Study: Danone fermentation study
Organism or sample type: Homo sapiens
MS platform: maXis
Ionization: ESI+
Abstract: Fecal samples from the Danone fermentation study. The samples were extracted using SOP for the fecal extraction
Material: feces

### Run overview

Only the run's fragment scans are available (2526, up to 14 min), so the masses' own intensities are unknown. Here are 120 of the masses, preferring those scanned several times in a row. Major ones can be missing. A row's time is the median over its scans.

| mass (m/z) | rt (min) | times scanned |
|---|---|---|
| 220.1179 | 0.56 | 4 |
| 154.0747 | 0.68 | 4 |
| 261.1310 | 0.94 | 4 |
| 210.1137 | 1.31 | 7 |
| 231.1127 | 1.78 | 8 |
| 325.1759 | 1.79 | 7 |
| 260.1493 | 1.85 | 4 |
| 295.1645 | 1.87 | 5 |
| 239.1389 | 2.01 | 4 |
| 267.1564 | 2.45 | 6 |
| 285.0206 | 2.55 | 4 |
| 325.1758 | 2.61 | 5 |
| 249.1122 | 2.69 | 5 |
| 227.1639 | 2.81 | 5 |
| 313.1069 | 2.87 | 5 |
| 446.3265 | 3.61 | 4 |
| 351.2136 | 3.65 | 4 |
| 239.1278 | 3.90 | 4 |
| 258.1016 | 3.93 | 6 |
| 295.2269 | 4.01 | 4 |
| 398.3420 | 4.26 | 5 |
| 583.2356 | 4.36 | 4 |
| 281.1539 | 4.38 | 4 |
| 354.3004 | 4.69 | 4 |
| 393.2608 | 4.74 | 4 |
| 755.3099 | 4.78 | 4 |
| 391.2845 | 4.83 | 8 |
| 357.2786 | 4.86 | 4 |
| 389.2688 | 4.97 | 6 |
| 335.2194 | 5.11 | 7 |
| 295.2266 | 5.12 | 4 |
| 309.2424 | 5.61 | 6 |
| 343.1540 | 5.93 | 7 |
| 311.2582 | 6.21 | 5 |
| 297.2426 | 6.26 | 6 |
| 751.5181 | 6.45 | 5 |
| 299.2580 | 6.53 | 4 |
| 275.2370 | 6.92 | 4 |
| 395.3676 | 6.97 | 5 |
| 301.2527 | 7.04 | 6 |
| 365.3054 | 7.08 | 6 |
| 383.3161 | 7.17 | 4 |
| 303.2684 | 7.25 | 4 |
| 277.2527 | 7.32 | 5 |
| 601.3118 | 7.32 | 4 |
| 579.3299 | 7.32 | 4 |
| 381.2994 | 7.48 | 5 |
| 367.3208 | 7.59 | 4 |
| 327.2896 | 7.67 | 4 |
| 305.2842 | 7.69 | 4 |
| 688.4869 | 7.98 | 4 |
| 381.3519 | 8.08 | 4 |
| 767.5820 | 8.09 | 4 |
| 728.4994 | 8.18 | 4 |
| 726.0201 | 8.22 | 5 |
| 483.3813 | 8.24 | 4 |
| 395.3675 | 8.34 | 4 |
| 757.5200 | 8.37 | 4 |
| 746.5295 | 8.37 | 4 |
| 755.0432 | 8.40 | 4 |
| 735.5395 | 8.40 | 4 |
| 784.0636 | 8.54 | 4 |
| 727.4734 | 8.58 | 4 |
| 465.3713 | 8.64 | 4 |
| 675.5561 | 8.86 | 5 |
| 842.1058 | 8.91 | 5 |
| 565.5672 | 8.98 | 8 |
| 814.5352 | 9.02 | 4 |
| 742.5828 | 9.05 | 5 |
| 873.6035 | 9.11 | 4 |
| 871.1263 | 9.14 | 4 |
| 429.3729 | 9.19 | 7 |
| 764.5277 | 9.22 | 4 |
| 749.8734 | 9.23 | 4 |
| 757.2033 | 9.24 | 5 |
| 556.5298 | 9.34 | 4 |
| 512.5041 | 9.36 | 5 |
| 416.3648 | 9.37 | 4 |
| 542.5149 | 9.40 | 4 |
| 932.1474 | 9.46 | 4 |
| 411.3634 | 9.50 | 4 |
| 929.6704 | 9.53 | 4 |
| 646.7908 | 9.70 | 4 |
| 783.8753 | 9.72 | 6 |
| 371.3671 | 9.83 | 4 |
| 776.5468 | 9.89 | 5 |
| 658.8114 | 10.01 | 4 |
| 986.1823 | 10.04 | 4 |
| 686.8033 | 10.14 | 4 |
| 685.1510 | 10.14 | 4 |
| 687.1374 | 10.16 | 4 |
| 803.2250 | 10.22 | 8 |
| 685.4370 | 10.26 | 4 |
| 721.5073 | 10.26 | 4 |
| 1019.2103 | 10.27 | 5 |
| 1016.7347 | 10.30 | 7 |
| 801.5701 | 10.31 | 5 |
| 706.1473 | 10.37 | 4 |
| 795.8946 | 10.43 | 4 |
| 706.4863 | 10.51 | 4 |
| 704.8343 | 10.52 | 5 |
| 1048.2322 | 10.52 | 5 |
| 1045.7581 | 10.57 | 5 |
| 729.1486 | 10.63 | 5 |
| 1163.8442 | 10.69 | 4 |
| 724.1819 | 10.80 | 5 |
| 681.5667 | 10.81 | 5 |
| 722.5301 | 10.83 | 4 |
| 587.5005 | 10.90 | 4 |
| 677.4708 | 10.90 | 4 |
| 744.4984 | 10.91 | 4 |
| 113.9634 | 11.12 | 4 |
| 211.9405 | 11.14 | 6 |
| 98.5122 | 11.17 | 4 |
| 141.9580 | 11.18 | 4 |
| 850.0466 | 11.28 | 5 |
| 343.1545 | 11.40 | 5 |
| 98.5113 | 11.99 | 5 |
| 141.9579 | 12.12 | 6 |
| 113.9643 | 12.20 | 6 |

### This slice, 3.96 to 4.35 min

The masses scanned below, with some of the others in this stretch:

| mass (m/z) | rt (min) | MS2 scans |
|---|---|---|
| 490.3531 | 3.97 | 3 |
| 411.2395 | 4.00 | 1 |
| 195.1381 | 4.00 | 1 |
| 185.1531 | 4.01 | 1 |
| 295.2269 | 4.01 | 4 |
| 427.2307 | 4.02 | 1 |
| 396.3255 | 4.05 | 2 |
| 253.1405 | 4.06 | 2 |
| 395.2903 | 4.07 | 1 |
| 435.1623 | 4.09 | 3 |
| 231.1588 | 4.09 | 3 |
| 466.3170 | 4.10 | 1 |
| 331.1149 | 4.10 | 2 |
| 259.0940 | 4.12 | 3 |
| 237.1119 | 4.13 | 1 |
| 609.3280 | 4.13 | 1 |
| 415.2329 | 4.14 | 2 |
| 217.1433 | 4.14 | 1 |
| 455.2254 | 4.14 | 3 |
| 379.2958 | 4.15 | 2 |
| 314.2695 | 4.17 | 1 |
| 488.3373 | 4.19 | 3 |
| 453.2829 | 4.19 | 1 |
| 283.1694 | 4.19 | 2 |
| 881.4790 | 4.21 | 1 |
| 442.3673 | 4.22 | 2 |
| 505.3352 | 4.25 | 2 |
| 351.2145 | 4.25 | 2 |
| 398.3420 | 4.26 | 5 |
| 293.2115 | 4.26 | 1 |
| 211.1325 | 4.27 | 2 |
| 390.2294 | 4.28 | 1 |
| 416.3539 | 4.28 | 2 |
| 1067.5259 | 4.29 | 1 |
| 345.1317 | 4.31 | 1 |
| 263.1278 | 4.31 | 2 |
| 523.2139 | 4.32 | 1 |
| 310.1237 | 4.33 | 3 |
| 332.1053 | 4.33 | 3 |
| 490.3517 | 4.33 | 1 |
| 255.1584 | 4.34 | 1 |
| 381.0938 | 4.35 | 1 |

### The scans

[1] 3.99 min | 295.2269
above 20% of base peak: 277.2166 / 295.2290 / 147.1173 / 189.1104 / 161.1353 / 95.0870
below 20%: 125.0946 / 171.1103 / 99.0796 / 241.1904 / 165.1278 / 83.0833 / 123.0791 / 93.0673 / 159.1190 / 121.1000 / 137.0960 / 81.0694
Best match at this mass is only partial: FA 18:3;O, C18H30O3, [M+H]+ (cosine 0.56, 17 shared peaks). Tentative formulas, best first: C18H31O3+ 0.83. Top candidate: [M+H]+ of C18H30O3. Under C18H31O3+: peaks explained: 277.2166 C18H29O2+, 165.1278 C11H17O+, 147.1173 C11H15+, 137.0960 C9H13O+, 99.0796 C6H11O+, 81.0694 C6H9+. Mass differences fit H2O to 277.2166.

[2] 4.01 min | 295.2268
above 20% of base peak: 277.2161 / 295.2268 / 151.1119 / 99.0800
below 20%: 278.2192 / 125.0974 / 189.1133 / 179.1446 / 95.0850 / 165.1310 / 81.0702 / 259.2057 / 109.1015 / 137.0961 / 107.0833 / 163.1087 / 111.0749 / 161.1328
The ion is C18H31O3+.
Peak assignments: 81.0702: C6H9+; 95.0850: C7H11+; 99.0800: C6H11O+; 109.1015: C8H13+; 137.0961: C9H13O+; 151.1119: C10H15O+; 161.1328: C12H17+; 259.2057: C18H27O+; 277.2161: C18H29O2+; 295.2268: C18H31O3+ (precursor)

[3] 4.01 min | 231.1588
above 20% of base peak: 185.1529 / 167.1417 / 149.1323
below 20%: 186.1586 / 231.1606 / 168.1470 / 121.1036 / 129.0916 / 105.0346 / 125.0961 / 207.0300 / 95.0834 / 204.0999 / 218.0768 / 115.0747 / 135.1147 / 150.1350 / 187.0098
Ion C12H23O4+, likely [M+H]+ of C12H22O4; structure open.
Peak assignments: 115.0747: C6H11O2+; 125.0961: C8H13O+; 129.0916: C7H13O2+; 149.1323: C11H17+; 185.1529: C11H21O2+; 231.1606: C12H23O4+ (precursor)

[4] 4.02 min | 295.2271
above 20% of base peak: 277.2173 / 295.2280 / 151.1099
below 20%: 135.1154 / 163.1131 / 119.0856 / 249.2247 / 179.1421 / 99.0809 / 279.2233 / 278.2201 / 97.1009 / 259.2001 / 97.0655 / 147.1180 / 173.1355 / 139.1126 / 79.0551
The ion is C18H31O3+.

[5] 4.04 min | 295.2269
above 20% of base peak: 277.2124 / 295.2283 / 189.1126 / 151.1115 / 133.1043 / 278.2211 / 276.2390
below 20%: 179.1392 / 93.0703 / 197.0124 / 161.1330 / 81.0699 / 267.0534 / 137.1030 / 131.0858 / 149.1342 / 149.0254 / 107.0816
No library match. No formula scored well. By mass alone: 161.1330 C12H17+, 151.1115 C10H15O+, 93.0703 C7H9+, 81.0699 C6H9+.

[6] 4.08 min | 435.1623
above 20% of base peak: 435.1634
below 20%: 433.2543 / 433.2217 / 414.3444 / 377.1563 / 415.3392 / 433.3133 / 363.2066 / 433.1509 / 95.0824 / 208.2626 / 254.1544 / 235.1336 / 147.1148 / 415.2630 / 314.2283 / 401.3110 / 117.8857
Ion formula probably C20H28NaO9+. A better scan would help confirm this.

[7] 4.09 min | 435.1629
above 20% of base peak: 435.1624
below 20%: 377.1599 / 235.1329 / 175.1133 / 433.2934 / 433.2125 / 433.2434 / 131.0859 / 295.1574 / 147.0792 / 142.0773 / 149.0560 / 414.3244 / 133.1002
Ion formula probably C20H28NaO9+. A better scan would help confirm this.
Peak assignments: 131.0859: C10H11+; 133.1002: C10H13+; 142.0773: C11H10+•; 147.0792: C10H11O+; 235.1329: C14H19O3+; 377.1599: C20H25O7+; 435.1624: C20H28NaO9+ (precursor)

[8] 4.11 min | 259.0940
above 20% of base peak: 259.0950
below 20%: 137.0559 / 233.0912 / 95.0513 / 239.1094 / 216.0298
Ion formula probably C13H16NaO4+. A better scan would help confirm this.

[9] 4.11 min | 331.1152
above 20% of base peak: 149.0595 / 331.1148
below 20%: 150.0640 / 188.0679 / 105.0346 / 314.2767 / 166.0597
Ion formula probably C16H20NaO6+.
Peak assignments: 149.0595: C9H9O2+; 331.1148: C16H20NaO6+ (precursor)

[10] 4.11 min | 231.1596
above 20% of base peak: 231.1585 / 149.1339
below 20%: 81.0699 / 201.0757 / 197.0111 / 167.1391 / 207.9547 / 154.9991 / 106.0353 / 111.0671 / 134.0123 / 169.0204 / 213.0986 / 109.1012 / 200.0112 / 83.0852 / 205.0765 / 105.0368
The ion is C12H23O4+.

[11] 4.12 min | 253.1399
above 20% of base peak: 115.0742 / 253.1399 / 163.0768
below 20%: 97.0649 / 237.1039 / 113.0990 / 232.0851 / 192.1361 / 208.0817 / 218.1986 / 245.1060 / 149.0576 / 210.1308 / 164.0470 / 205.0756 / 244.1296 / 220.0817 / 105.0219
Appears at about the same time as scan 3, and the two masses fit one molecule, C12H22O4, as [M+H]+ there and [M+Na]+ here. The ion is then C12H22NaO4+.
Peak assignments: 97.0649: C6H9O+; 115.0742: C6H11O2+; 149.0576: C7H10NaO2+; 253.1399: C12H22NaO4+ (precursor)

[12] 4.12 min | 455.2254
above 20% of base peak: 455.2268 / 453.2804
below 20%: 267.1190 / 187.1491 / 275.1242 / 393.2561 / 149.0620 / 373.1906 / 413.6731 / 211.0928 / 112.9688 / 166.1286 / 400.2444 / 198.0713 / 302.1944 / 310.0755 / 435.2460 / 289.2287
Ion formula probably C21H36NaO9+. A better scan would help confirm this.

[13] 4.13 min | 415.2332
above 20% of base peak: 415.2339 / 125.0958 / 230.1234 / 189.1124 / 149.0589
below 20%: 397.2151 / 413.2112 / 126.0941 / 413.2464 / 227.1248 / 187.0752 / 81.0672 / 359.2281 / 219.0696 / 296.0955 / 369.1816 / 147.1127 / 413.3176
The ion is C21H35O8+. A better scan would help confirm this.

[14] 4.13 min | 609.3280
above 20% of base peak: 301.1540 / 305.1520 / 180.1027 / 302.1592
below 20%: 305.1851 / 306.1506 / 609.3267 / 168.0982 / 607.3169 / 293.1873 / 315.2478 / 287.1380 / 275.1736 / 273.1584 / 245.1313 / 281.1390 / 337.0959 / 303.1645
Ion C33H45N4O7+, likely [M+H]+ of C33H44N4O7; structure open. Likely class: Tetrapyrroles and derivatives.
Peak assignments: 168.0982: C4H14N3O4+; 245.1313: C19H17+; 273.1584: C16H21N2O2+; 275.1736: C16H23N2O2+; 287.1380: C16H19N2O3+; 293.1873: C19H23N3+•; 301.1540: C17H21N2O3+; 305.1851: C17H25N2O3+; 609.3267: C33H45N4O7+ (precursor)

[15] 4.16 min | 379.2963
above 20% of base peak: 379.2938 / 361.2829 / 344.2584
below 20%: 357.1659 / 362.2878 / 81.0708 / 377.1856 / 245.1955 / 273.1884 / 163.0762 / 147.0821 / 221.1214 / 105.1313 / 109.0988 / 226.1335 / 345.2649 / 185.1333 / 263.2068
Ion formula probably C22H39N2O3+.

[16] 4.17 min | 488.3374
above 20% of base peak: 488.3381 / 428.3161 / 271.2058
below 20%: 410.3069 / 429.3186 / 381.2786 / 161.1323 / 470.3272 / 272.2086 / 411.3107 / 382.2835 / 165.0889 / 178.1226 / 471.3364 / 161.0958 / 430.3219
Ion C29H46NO5+, likely [M+H]+ of C29H45NO5; structure open.
Peak assignments: 161.0958: C11H13O+; 161.1323: C12H17+; 178.1226: C11H16NO+; 271.2058: C19H27O+; 381.2786: C26H37O2+; 410.3069: C27H40NO2+; 428.3161: C27H42NO3+; 470.3272: C29H44NO4+; 488.3381: C29H46NO5+ (precursor)

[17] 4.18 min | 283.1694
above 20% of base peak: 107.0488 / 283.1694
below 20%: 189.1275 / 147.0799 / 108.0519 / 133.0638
The ion is C19H23O2+.
Ranked candidates for C19H24O3 [M+H-H2O]+: 10% Centrolobol, Oc1ccc(CCCCC(O)CCc2ccc(O)cc2)cc1; 90% none of these
Peak assignments: 107.0488: C7H7O+; 133.0638: C9H9O+; 147.0799: C10H11O+; 189.1275: C13H17O+; 283.1694: C19H23O2+ (precursor)

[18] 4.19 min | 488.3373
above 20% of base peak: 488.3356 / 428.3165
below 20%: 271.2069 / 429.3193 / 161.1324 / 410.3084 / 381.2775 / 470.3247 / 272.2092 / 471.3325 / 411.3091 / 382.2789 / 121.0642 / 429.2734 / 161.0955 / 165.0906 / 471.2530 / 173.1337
Ion C29H46NO5+, likely [M+H]+ of C29H45NO5; structure open.
Peak assignments: 121.0642: C8H9O+; 161.0955: C11H13O+; 161.1324: C12H17+; 165.0906: C10H13O2+; 381.2775: C26H37O2+; 428.3165: C27H42NO3+; 470.3247: C29H44NO4+; 471.3325: C29H45NO4+•; 488.3356: C29H46NO5+ (precursor)

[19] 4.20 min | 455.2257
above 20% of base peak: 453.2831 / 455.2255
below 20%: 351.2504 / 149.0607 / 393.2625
Ion formula probably C21H36NaO9+. A better scan would help confirm this. Much of the strong signal is not assigned to this ion.

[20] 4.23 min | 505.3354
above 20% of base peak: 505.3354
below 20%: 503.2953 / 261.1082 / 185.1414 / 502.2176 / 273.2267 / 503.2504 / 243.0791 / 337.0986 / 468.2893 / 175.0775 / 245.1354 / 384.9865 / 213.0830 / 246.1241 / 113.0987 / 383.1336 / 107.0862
Ion formula probably C24H50NaO9+. Another ion of the same compound would help confirm this.

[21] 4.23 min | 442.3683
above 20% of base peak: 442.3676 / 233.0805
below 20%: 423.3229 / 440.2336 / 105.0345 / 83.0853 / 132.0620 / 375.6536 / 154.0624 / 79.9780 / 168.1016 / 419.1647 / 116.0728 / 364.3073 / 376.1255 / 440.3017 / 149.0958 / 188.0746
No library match. No formula scored well. By mass alone: 83.0853 C6H11+.

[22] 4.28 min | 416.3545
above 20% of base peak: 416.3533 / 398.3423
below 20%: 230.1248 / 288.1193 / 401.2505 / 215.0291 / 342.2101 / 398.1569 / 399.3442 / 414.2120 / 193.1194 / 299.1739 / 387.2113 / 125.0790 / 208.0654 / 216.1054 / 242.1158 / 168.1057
Ion formula probably C27H46NO2+. A better scan would help confirm this.

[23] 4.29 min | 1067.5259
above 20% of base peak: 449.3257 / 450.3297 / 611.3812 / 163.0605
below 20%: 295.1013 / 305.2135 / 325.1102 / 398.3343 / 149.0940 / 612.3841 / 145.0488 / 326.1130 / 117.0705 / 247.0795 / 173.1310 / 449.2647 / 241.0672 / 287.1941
Ion C50H83O24+, likely [M+H]+ of C50H82O24; structure open. Likely class: Steroids and steroid derivatives.
Ranked candidates for C50H82O24 [M+H]+: 38% CC1CCC2(OC1)OC1CC3C4CC(O)C5CC(OC6OC(CO)C(OC7OC(CO)C(O)C(OC8OCC(O)C(O)C8O)C7OC7OC(CO)C(O)C(O)C7O)C(O)C6O)C(O)CC5(C)C4CCC3(C)C1C2C; 5% CC1CCC2(OC1)OC1C(O)C3C4CCC5CC(C6(OC7OC(CO)C(O)C(O)C7O)OC(CO)C(O)C(OC7OC(CO)C(O)C(O)C7O)C6OC6OCC(O)C(O)C6O)C(O)CC5(C)C4CCC3(C)C1C2C; 5% CC1CCC2(OC1)OC1C(O)C3C4CCC5CC(OC6OC(CO)C(OC7OC(CO)C(O)C(OC8OCC(O)C(O)C8O)C7OC7OC(CO)C(O)C(O)C7O)C(O)C6O)C(O)CC5(C)C4CCC3(C)C1C2C; 5% CC1CCC2(OC1)OC1CC3C4CC(O)C5CC(OC6OC(CO)C(OC7OC(CO)C(O)C(O)C7OC7OC(CO)C(O)C(OC8OCC(O)C(O)C8O)C7O)C(O)C6O)C(O)CC5(C)C4CCC3(C)C1C2C; 5% CC1CCC2(OC1)OC1CC3C4CC(O)C5CC(OC6OC(CO)C(OC7OC(CO)C(OC8OCC(O)C(O)C8O)C(O)C7OC7OC(CO)C(O)C(O)C7O)C(O)C6O)C(O)CC5(C)C4CCC3(C)C1C2C; 42% none of these
Peak assignments: 117.0705: C9H9+; 145.0488: C6H9O4+; 163.0605: C6H11O5+; 295.1013: C11H19O9+; 449.3257: C27H45O5+; 611.3812: C33H55O10+

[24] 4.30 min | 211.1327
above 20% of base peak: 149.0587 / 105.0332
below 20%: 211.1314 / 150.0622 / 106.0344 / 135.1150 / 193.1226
Ion C12H19O3+, likely [M+H]+ of C12H18O3; structure open. A better scan would help confirm this.
Peak assignments: 105.0332: C7H5O+; 149.0587: C9H9O2+; 193.1226: C12H17O2+; 211.1314: C12H19O3+ (precursor)

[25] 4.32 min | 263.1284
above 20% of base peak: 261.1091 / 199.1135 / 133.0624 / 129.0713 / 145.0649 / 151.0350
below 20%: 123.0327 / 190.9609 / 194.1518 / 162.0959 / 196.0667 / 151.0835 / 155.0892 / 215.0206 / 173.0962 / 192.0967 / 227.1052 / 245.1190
Ion formula probably C15H19O4+.

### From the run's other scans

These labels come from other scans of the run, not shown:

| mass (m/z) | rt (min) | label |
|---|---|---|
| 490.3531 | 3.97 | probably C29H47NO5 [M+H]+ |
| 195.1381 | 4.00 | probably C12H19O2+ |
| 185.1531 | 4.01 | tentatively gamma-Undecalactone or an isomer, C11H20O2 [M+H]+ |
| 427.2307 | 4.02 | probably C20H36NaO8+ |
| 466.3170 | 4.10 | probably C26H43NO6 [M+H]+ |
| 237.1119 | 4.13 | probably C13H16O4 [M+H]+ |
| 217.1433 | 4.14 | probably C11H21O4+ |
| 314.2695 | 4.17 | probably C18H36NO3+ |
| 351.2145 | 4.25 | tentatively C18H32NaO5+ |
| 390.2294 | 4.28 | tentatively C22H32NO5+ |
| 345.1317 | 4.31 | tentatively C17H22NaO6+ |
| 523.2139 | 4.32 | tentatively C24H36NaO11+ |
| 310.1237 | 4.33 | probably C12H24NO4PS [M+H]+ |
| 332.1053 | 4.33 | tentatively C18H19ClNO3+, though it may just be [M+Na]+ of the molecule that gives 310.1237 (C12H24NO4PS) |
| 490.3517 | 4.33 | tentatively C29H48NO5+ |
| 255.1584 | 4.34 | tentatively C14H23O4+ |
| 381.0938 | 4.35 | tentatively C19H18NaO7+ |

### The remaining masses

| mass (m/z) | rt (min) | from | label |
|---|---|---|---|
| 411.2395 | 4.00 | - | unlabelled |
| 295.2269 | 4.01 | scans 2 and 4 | C18H31O3+ |
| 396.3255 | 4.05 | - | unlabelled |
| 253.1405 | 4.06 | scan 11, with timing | probably [M+Na]+ of the molecule that gives 231.1588 (C12H22O4) |
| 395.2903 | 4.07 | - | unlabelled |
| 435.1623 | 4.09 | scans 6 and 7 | tentatively C20H28NaO9+ |
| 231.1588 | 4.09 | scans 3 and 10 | probably C12H22O4 [M+H]+ |
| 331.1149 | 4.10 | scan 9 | tentatively C16H20NaO6+ |
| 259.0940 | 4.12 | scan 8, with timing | probably [M+Na]+ of the molecule that gives 237.1119 (C13H16O4) |
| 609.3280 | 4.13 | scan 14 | probably C33H44N4O7 [M+H]+ |
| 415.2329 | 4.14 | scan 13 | probably C21H35O8+ |
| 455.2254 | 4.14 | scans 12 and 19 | tentatively C21H36NaO9+ |
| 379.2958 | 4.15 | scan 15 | tentatively C22H39N2O3+ |
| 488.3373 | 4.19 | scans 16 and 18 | probably C29H45NO5 [M+H]+ |
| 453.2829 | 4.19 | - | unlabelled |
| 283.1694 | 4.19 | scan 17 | C19H23O2+ |
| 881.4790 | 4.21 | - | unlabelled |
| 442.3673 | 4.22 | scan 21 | unlabelled |
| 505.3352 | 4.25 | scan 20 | tentatively C24H50NaO9+ |
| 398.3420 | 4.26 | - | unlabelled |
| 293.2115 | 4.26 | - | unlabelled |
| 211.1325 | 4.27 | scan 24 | probably C12H18O3 [M+H]+ |
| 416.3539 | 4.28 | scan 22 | tentatively C27H46NO2+ |
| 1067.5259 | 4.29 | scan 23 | probably C50H82O24 [M+H]+ |
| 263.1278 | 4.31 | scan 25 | tentatively C15H19O4+ |

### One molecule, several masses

- At 4.09 min, 2 masses probably come from one molecule, C12H22O4: 231.1588 [M+H]+ and 253.1405 [M+Na]+.
- At 4.13 min, 2 masses probably come from one molecule, C13H16O4: 237.1119 [M+H]+ and 259.0940 [M+Na]+.